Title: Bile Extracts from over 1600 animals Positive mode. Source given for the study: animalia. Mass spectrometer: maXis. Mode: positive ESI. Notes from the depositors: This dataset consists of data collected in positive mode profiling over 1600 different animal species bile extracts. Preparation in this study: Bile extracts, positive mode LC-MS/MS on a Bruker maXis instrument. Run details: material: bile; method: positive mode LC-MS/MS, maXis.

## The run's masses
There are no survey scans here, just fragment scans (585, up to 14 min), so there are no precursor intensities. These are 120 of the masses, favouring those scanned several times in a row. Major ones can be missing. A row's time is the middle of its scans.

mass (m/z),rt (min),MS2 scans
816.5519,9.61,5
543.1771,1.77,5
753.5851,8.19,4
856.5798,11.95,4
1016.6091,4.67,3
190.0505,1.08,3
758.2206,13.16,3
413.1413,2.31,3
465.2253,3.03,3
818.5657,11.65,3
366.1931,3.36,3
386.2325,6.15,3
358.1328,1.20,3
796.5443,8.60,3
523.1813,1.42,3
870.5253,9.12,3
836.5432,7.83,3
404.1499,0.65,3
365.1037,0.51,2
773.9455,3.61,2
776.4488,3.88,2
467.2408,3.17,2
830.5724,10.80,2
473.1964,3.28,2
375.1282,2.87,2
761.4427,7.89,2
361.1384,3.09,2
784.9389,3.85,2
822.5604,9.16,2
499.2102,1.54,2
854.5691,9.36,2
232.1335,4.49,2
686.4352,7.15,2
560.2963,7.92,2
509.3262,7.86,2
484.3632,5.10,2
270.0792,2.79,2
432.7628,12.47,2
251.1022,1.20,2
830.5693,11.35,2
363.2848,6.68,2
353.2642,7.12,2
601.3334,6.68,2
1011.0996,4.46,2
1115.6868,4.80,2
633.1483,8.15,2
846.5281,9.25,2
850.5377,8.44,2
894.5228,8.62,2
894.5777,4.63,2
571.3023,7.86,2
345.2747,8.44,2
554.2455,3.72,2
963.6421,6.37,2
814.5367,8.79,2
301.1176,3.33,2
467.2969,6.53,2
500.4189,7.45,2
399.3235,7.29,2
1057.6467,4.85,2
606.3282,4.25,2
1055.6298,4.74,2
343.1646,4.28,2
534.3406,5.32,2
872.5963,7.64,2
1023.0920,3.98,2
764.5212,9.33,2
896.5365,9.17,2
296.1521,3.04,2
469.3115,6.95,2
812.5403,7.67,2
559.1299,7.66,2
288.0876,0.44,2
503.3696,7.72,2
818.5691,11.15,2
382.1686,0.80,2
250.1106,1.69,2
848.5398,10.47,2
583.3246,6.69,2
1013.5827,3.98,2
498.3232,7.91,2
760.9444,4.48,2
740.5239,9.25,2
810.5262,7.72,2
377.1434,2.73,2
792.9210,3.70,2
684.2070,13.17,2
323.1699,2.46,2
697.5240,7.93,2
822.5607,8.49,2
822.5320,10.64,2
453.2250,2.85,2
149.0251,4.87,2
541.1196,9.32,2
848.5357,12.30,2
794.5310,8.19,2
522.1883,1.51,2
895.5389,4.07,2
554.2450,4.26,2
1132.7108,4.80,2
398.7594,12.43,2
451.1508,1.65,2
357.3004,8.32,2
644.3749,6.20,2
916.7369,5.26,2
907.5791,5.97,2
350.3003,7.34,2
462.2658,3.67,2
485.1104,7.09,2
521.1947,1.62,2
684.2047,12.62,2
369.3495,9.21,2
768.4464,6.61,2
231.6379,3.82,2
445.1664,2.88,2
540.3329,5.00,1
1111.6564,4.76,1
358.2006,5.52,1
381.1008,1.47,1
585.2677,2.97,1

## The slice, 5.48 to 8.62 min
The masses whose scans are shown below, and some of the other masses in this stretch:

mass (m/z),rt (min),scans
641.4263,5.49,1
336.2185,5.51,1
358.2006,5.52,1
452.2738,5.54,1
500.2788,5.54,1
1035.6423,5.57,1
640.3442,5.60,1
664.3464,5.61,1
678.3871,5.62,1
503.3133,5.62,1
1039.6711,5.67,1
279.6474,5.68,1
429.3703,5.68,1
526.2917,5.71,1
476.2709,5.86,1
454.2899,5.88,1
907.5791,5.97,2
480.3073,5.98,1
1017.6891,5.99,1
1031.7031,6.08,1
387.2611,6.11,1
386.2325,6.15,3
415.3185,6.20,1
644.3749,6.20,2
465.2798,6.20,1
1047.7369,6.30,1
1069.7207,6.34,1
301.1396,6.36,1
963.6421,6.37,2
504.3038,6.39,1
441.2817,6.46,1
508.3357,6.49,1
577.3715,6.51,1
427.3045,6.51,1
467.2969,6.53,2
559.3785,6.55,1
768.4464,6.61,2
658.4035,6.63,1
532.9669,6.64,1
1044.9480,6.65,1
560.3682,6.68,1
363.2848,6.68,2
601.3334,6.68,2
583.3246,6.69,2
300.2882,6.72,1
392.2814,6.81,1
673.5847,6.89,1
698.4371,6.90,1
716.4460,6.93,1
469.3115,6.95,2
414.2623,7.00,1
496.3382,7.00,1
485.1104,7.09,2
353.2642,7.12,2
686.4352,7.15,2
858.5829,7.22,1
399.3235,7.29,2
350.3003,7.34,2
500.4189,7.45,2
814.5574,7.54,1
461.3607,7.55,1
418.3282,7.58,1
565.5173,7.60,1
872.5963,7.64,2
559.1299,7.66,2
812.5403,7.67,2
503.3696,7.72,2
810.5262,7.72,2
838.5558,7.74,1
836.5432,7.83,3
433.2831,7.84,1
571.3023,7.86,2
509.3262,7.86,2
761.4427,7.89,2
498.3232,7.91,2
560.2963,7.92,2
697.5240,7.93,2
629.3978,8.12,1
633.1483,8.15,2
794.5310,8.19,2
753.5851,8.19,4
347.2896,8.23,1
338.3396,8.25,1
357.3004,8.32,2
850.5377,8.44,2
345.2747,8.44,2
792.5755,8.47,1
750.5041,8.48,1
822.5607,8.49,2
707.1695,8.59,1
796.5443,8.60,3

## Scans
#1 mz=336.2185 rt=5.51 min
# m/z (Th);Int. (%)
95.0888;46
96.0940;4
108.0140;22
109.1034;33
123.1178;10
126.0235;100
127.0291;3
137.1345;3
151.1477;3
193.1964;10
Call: Best ion formula, uncertain: C16H34NO4S+. Much of the strong signal is not assigned to this ion.

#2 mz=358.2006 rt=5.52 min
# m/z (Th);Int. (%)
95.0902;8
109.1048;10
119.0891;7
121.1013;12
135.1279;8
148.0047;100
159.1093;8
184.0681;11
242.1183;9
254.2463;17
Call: Best ion formula, uncertain: C16H33NNaO4S+.
Candidates for C16H33NO4S [M+Na]+, with the chance of each:
- 0.32 N-tetradecanoyl-taurine, CCCCCCCCCCCCCC(=O)NCCS(=O)(=O)O
- 0.68 not listed
Assigned peaks:
- 119.0891: C6H15S+
- 121.1013: C9H13+
- 148.0047: C2H7NNaO3S+
- 242.1183: C10H21NNaO2S+
- 254.2463: C16H32NO+

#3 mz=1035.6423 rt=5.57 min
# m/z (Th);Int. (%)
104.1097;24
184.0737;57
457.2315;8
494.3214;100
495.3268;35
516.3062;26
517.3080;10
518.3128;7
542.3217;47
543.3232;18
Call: Best ion formula, uncertain: C52H97N2O14P2+. This scan alone may not settle the call.
Assigned peaks:
- 494.3214: C24H49NO7P+
- 516.3062: C26H47NO7P+

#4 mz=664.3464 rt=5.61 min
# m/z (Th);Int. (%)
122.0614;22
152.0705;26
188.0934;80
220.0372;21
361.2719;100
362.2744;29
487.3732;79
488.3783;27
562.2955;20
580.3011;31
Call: C31H55NO12P+; most likely C31H54NO12P as [M+H]+. No structure assigned. This scan alone may not settle the call.
Candidates for C31H54NO12P [M+H]+, with the chance of each:
- 0.09 CCCCCC=CCC=CCC=CCC=CCCCC(=O)OC(CO)COP(=O)(O)OCCNCC1(O)OCC(O)C(O)C1O (in silico)
- 0.05 CCCCCC=CCC=CCC=CCC=CCCCC(=O)OCC(O)COP(=O)(O)OCCNCC1(O)OCC(O)C(O)C1O (in silico)
- 0.86 not listed
Assigned peaks:
- 152.0705: C8H10NO2+
- 220.0372: C7H11NO5P+
- 361.2719: C23H37O3+
- 580.3011: C30H47NO8P+

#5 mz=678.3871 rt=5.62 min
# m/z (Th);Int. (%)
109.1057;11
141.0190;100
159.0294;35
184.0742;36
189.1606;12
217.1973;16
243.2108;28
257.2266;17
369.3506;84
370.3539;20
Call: By mass alone: 141.0190 C6H5O4+. No formula scored well. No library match.

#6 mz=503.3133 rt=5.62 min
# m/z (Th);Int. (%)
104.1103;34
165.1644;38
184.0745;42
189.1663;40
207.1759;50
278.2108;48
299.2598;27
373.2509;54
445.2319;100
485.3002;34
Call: By mass alone: 165.1644 C12H21+. No formula scored well. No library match.

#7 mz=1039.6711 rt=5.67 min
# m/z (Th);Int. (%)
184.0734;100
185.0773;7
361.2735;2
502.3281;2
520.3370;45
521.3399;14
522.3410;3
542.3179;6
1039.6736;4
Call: Best ion formula, uncertain: C52H101N2O14P2+.

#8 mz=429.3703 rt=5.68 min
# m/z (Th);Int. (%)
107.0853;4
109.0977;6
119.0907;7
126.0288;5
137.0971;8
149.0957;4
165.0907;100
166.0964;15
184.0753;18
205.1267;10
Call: Best ion formula, uncertain: C29H49O2+. This scan alone may not settle the call.
Assigned peaks:
- 165.0907: C10H13O2+

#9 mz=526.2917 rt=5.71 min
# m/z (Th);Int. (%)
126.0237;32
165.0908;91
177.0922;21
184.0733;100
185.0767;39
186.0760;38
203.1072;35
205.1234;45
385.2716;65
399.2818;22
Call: Best ion formula, uncertain: C27H45NO7P+.
Assigned peaks:
- 165.0908: C10H13O2+
- 186.0760: C8H12NO4+
- 203.1072: C13H15O2+
- 205.1234: C13H17O2+

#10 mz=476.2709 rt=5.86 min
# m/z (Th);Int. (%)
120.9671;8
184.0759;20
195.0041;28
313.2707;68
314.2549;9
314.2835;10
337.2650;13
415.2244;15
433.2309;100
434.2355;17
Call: Tentatively the lipid LPE 16:0 (C21H44NO7P, [M+Na]+).

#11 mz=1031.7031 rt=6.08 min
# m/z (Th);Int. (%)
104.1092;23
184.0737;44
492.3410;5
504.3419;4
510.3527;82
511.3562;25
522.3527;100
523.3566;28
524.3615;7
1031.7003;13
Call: Best ion formula, uncertain: C49H106N2NaO14P2+. Another ion of the same compound would help confirm this.

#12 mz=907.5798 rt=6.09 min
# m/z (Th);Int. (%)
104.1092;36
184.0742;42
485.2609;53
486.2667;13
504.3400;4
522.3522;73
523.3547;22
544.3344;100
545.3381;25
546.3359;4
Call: Best ion formula, uncertain: C42H89N2O14P2+. Another ion of the same compound would help confirm this.

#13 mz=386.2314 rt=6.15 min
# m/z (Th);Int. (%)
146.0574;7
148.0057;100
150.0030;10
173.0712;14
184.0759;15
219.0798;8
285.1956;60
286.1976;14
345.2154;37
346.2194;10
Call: Best ion formula, uncertain: C18H37NNaO4S+. This scan alone may not settle the call.

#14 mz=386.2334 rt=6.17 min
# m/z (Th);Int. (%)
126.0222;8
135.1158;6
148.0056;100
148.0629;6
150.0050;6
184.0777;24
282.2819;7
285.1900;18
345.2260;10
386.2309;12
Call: Likely Tau-C16:0, CCCCCCCCCCCCCCCC(=O)NCCS(=O)(=O)O or a close isomer (C18H37NO4S, [M+Na]+).
Candidates for C18H37NO4S [M+Na]+, with the chance of each:
- 0.34 Tau-C16:0, CCCCCCCCCCCCCCCC(=O)NCCS(=O)(=O)O
- 0.66 not listed
Assigned peaks:
- 126.0222: C2H8NO3S+
- 135.1158: C10H15+
- 148.0056: C4H6NO3S+
- 386.2309: precursor

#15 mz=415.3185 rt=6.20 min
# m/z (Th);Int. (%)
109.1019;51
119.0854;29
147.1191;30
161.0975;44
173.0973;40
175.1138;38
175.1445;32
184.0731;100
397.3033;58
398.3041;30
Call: By mass alone: 119.0854 C9H11+, 109.1019 C8H13+. No formula scored well. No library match.

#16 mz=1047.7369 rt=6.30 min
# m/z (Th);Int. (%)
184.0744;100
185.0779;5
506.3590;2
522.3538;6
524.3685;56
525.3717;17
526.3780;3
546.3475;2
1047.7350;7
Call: Best ion formula, uncertain: C52H109N2O14P2+.

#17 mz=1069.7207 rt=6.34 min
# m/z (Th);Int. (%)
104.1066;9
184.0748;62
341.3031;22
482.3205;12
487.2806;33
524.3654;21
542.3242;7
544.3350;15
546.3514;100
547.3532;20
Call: The ion is C52H108N2NaO14P2+. Another ion of the same compound would help confirm this. Much of the strong signal is not assigned to this ion.

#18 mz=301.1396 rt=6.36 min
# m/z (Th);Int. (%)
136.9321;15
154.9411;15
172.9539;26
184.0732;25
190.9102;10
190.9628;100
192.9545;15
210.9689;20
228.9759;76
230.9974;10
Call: Best ion formula, uncertain: C16H22NaO4+. This scan alone may not settle the call. Much of the strong signal is not assigned to this ion.

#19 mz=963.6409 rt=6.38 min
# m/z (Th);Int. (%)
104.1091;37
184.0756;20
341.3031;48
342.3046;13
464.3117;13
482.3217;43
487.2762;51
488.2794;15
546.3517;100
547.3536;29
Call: Best ion formula, uncertain: C46H97N2O14P2+.
Assigned peaks:
- 341.3031: C21H41O3+
- 464.3117: C23H47NO6P+
- 482.3217: C23H49NO7P+

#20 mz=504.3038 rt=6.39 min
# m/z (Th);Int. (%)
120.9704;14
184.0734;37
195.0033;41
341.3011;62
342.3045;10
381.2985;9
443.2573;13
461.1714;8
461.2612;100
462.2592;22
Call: Tentatively the lipid LPE 18:0 (C23H48NO7P, [M+Na]+).
Assigned peaks:
- 195.0033: C3H9NaO6P+
- 381.2985: C21H42NaO4+
- 461.2612: C21H43NaO7P+ loss of C2H5N
- 462.2592: C20H42NNaO7P+ loss of C3H6

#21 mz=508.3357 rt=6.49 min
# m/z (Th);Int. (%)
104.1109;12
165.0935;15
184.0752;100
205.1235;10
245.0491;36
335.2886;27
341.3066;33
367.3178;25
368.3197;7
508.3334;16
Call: Best ion formula, uncertain: C25H51NO7P+.
Assigned peaks:
- 367.3178: C23H43O3+
- 508.3334: precursor

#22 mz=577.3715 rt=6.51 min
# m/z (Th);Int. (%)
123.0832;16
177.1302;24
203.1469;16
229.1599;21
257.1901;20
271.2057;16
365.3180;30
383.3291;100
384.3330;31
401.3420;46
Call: Mass differences fit C6H8O6 to 401.3420. No formula scored well. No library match.

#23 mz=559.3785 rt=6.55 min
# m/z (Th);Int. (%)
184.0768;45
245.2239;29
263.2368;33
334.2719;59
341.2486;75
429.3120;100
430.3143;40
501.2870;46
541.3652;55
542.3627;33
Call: No formula scored well. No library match.

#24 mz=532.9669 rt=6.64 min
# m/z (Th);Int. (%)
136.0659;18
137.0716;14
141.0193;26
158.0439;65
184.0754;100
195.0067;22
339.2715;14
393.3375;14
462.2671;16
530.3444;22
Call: No formula scored well. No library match.

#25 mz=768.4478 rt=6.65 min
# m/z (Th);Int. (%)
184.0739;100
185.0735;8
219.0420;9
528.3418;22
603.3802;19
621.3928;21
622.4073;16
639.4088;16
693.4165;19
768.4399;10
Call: Mass differences fit C2H5NO2 to 693.4165, C5H7NO3 to 639.4088. No formula scored well. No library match.

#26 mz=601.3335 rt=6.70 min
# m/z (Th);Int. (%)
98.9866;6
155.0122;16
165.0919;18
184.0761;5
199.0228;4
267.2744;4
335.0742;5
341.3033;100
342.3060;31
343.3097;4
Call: Likely the lipid LPI 18:0 (C27H53O12P, [M+H]+).
Assigned peaks:
- 165.0919: C10H13O2+
- 199.0228: C8H7O6+
- 335.0742: C9H20O11P+
- 341.3033: C21H41O3+

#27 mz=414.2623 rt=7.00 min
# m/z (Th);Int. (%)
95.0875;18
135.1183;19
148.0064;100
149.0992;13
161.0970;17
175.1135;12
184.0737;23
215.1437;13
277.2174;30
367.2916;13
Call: No formula scored well. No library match.

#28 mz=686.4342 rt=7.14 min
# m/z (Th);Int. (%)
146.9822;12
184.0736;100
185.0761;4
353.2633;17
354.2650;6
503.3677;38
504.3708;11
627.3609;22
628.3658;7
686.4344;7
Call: The ion is C34H66NNaO9P+.
Assigned peaks:
- 146.9822: C2H5NaO4P+
- 353.2633: C19H38NaO4+
- 503.3677: C29H52NaO5+
- 627.3609: C31H57NaO9P+ loss of C3H9N
- 686.4344: precursor

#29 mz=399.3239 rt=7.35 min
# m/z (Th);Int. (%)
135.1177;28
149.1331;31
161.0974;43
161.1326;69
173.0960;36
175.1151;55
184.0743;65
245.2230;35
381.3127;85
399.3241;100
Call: Mass differences fit H2O to 381.3127. By mass alone: 161.1326 C12H17+, 149.1331 C11H17+, 135.1177 C10H15+. No formula scored well. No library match.

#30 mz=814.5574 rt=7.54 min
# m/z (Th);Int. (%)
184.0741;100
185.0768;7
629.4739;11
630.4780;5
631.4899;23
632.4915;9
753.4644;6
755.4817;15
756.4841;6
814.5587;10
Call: Tentatively the lipid PC 36:4;O2 (C44H80NO10P, [M+H]+).
Assigned peaks:
- 631.4899: C39H67O6+
- 755.4817: C41H72O10P+ loss of C3H9N
- 814.5587: precursor

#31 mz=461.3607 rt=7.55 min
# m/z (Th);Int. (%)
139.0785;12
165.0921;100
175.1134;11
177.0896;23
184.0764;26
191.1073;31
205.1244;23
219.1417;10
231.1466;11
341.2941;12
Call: Best ion formula, uncertain: C29H49O4+. This spectrum alone may not be enough to confirm it.

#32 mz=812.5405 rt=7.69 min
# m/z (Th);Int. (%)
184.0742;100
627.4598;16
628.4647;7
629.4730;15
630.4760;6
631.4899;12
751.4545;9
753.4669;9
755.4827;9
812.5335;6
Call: C44H79NO10P+; most likely C44H78NO10P as [M+H]+. No structure assigned.
Assigned peaks:
- 631.4899: C39H67O6+
- 753.4669: C41H70O10P+ loss of C3H9N
- 755.4827: C41H72O10P+ loss of C3H7N
- 812.5335: precursor

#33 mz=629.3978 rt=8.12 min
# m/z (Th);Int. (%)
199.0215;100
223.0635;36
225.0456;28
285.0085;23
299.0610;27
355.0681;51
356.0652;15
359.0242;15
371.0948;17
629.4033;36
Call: C35H58NaO8+; most likely C35H58O8 as [M+Na]+. No structure assigned. Much of the strong signal is not assigned to this ion.

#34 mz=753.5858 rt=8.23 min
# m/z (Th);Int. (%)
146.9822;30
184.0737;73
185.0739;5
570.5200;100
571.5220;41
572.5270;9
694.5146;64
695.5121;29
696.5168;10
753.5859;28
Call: Likely the lipid SM 36:1;O2 (C41H83N2O6P, [M+Na]+).
Assigned peaks:
- 146.9822: C2H5NaO4P+
- 694.5146: C38H74NNaO6P+ loss of C3H9N
- 695.5121: C37H73N2NaO6P+ loss of C4H10
- 753.5859: precursor

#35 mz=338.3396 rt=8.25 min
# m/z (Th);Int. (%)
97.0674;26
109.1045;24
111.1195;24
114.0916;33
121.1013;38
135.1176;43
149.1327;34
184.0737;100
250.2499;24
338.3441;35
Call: By mass alone: 135.1176 C10H15+, 121.1013 C9H13+, 114.0916 C6H12NO+. No formula scored well. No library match.

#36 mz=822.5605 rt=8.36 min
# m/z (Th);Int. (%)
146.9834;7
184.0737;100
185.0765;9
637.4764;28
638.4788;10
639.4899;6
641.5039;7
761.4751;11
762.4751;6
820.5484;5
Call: Likely the lipid PC 38:6;O (C46H80NO9P, [M+H]+). This scan alone may not settle the call.
Assigned peaks:
- 146.9834: C4H4O4P+
- 637.4764: C34H70O8P+
- 639.4899: C41H68O3P+
- 641.5039: C41H70O3P+

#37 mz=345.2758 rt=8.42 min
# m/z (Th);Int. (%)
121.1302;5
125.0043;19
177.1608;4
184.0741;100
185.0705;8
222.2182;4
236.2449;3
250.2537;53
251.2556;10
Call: Tentative formulas, best first: C18H37N2O4+, score 0.11. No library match.

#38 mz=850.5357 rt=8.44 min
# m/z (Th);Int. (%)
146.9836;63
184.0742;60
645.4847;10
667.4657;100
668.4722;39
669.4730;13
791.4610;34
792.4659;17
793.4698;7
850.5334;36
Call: C48H78NNaO8P+; most likely C48H78NO8P as [M+Na]+. No structure assigned.
Assigned peaks:
- 146.9836: C4H4O4P+
- 791.4610: C45H69NaO8P+ loss of C3H9N
- 850.5334: precursor

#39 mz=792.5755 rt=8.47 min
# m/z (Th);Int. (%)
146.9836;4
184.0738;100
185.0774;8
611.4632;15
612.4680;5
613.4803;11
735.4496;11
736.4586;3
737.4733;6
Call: Best ion formula, uncertain: C42H83NO10P+. This scan alone may not settle the call.

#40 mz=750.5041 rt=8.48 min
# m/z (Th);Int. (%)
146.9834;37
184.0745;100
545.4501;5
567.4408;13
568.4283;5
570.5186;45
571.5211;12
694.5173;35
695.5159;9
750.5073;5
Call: C42H73NO8P+; most likely C42H72NO8P as [M+H]+. No structure assigned.
Assigned peaks:
- 146.9834: C4H4O4P+
- 694.5173: C40H73NO6P+ loss of C2O2
- 750.5073: precursor

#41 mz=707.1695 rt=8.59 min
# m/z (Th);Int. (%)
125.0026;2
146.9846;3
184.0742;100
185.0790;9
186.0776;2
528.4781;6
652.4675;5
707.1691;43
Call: Reads as siloxane background ion. This scan alone may not settle the call.

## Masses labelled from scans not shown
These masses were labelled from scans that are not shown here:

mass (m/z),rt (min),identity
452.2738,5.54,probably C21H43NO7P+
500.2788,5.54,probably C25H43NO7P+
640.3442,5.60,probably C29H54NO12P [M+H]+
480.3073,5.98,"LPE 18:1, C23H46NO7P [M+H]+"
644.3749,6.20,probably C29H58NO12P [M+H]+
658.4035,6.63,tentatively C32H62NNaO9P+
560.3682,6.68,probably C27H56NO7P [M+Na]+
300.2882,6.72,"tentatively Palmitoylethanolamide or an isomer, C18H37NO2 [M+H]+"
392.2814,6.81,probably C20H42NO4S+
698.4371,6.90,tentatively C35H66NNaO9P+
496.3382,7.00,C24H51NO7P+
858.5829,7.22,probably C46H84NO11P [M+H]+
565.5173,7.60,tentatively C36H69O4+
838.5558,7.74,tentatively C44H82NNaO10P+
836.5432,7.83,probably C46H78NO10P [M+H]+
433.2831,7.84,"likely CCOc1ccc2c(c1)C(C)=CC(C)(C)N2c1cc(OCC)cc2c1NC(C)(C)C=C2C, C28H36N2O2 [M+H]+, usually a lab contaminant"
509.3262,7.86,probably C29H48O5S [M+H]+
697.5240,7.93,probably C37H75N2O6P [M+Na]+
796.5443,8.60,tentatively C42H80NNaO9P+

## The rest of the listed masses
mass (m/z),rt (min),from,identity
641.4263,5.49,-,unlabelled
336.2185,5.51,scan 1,tentatively C16H34NO4S+ (the spectrum may be mixed)
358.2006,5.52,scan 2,tentatively C16H33NNaO4S+
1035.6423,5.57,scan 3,tentatively C52H97N2O14P2+
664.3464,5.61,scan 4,probably C31H54NO12P [M+H]+
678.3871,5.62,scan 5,unlabelled
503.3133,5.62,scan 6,unlabelled
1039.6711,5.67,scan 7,tentatively C52H101N2O14P2+
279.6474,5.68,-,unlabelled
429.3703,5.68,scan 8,tentatively C29H49O2+
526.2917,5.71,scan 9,tentatively C27H45NO7P+
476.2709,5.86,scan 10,"tentatively LPE 16:0, C21H44NO7P [M+Na]+"
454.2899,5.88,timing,probably [M+H]+ of the molecule that gives 476.2709 (tentatively LPE 16:0)
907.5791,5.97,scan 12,tentatively C42H89N2O14P2+
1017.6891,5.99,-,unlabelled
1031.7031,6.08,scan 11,tentatively C49H106N2NaO14P2+
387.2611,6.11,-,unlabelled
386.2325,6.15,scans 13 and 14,"likely Tau-C16:0 or an isomer, C18H37NO4S [M+Na]+"
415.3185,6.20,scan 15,unlabelled
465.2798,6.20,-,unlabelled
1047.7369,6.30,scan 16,tentatively C52H109N2O14P2+
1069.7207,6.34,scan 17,probably C52H108N2NaO14P2+ (the spectrum may be mixed)
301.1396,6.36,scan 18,tentatively C16H22NaO4+ (the spectrum may be mixed)
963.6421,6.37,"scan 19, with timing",probably [2M+H]+ of the molecule that gives 504.3038 (tentatively LPE 18:0)
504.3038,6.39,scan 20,"tentatively LPE 18:0, C23H48NO7P [M+Na]+"
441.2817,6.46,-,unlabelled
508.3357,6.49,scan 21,tentatively C25H51NO7P+
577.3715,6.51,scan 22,unlabelled
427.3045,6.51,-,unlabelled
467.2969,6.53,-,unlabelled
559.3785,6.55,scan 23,unlabelled
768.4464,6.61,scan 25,unlabelled
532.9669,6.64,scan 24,unlabelled
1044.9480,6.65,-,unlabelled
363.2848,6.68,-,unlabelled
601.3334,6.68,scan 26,"likely LPI 18:0, C27H53O12P [M+H]+"
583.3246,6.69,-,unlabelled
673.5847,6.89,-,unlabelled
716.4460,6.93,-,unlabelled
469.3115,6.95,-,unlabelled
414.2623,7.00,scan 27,unlabelled
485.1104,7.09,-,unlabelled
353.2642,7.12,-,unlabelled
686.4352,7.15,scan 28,C34H66NNaO9P+
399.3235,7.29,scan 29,unlabelled
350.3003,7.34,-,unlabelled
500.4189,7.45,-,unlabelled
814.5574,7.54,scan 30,"tentatively PC 36:4;O2, C44H80NO10P [M+H]+"
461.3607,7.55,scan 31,tentatively C29H49O4+
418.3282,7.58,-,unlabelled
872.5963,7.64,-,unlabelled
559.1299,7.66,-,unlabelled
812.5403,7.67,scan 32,probably C44H78NO10P [M+H]+
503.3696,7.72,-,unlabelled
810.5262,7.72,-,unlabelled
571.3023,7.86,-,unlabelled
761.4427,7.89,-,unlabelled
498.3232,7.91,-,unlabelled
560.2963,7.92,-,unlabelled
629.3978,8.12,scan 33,probably C35H58O8 [M+Na]+ (the spectrum may be mixed)
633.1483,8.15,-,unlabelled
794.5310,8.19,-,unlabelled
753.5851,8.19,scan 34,"likely SM 36:1;O2, C41H83N2O6P [M+Na]+"
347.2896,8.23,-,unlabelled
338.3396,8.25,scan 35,unlabelled
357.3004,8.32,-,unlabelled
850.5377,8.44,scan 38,probably C48H78NO8P [M+Na]+
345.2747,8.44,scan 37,unlabelled
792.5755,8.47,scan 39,tentatively C42H83NO10P+
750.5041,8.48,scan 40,probably C42H72NO8P [M+H]+
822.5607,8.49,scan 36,"likely PC 38:6;O, C46H80NO9P [M+H]+"
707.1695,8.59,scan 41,probably a siloxane background ion

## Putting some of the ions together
- At 5.86 min, 2 masses probably come from one molecule, tentatively LPE 16:0 (C21H44NO7P): 476.2709 [M+Na]+ and 454.2899 [M+H]+.
- At 6.39 min, 2 masses probably come from one molecule, tentatively LPE 18:0 (C23H48NO7P): 504.3038 [M+Na]+ and 963.6421 [2M+H]+.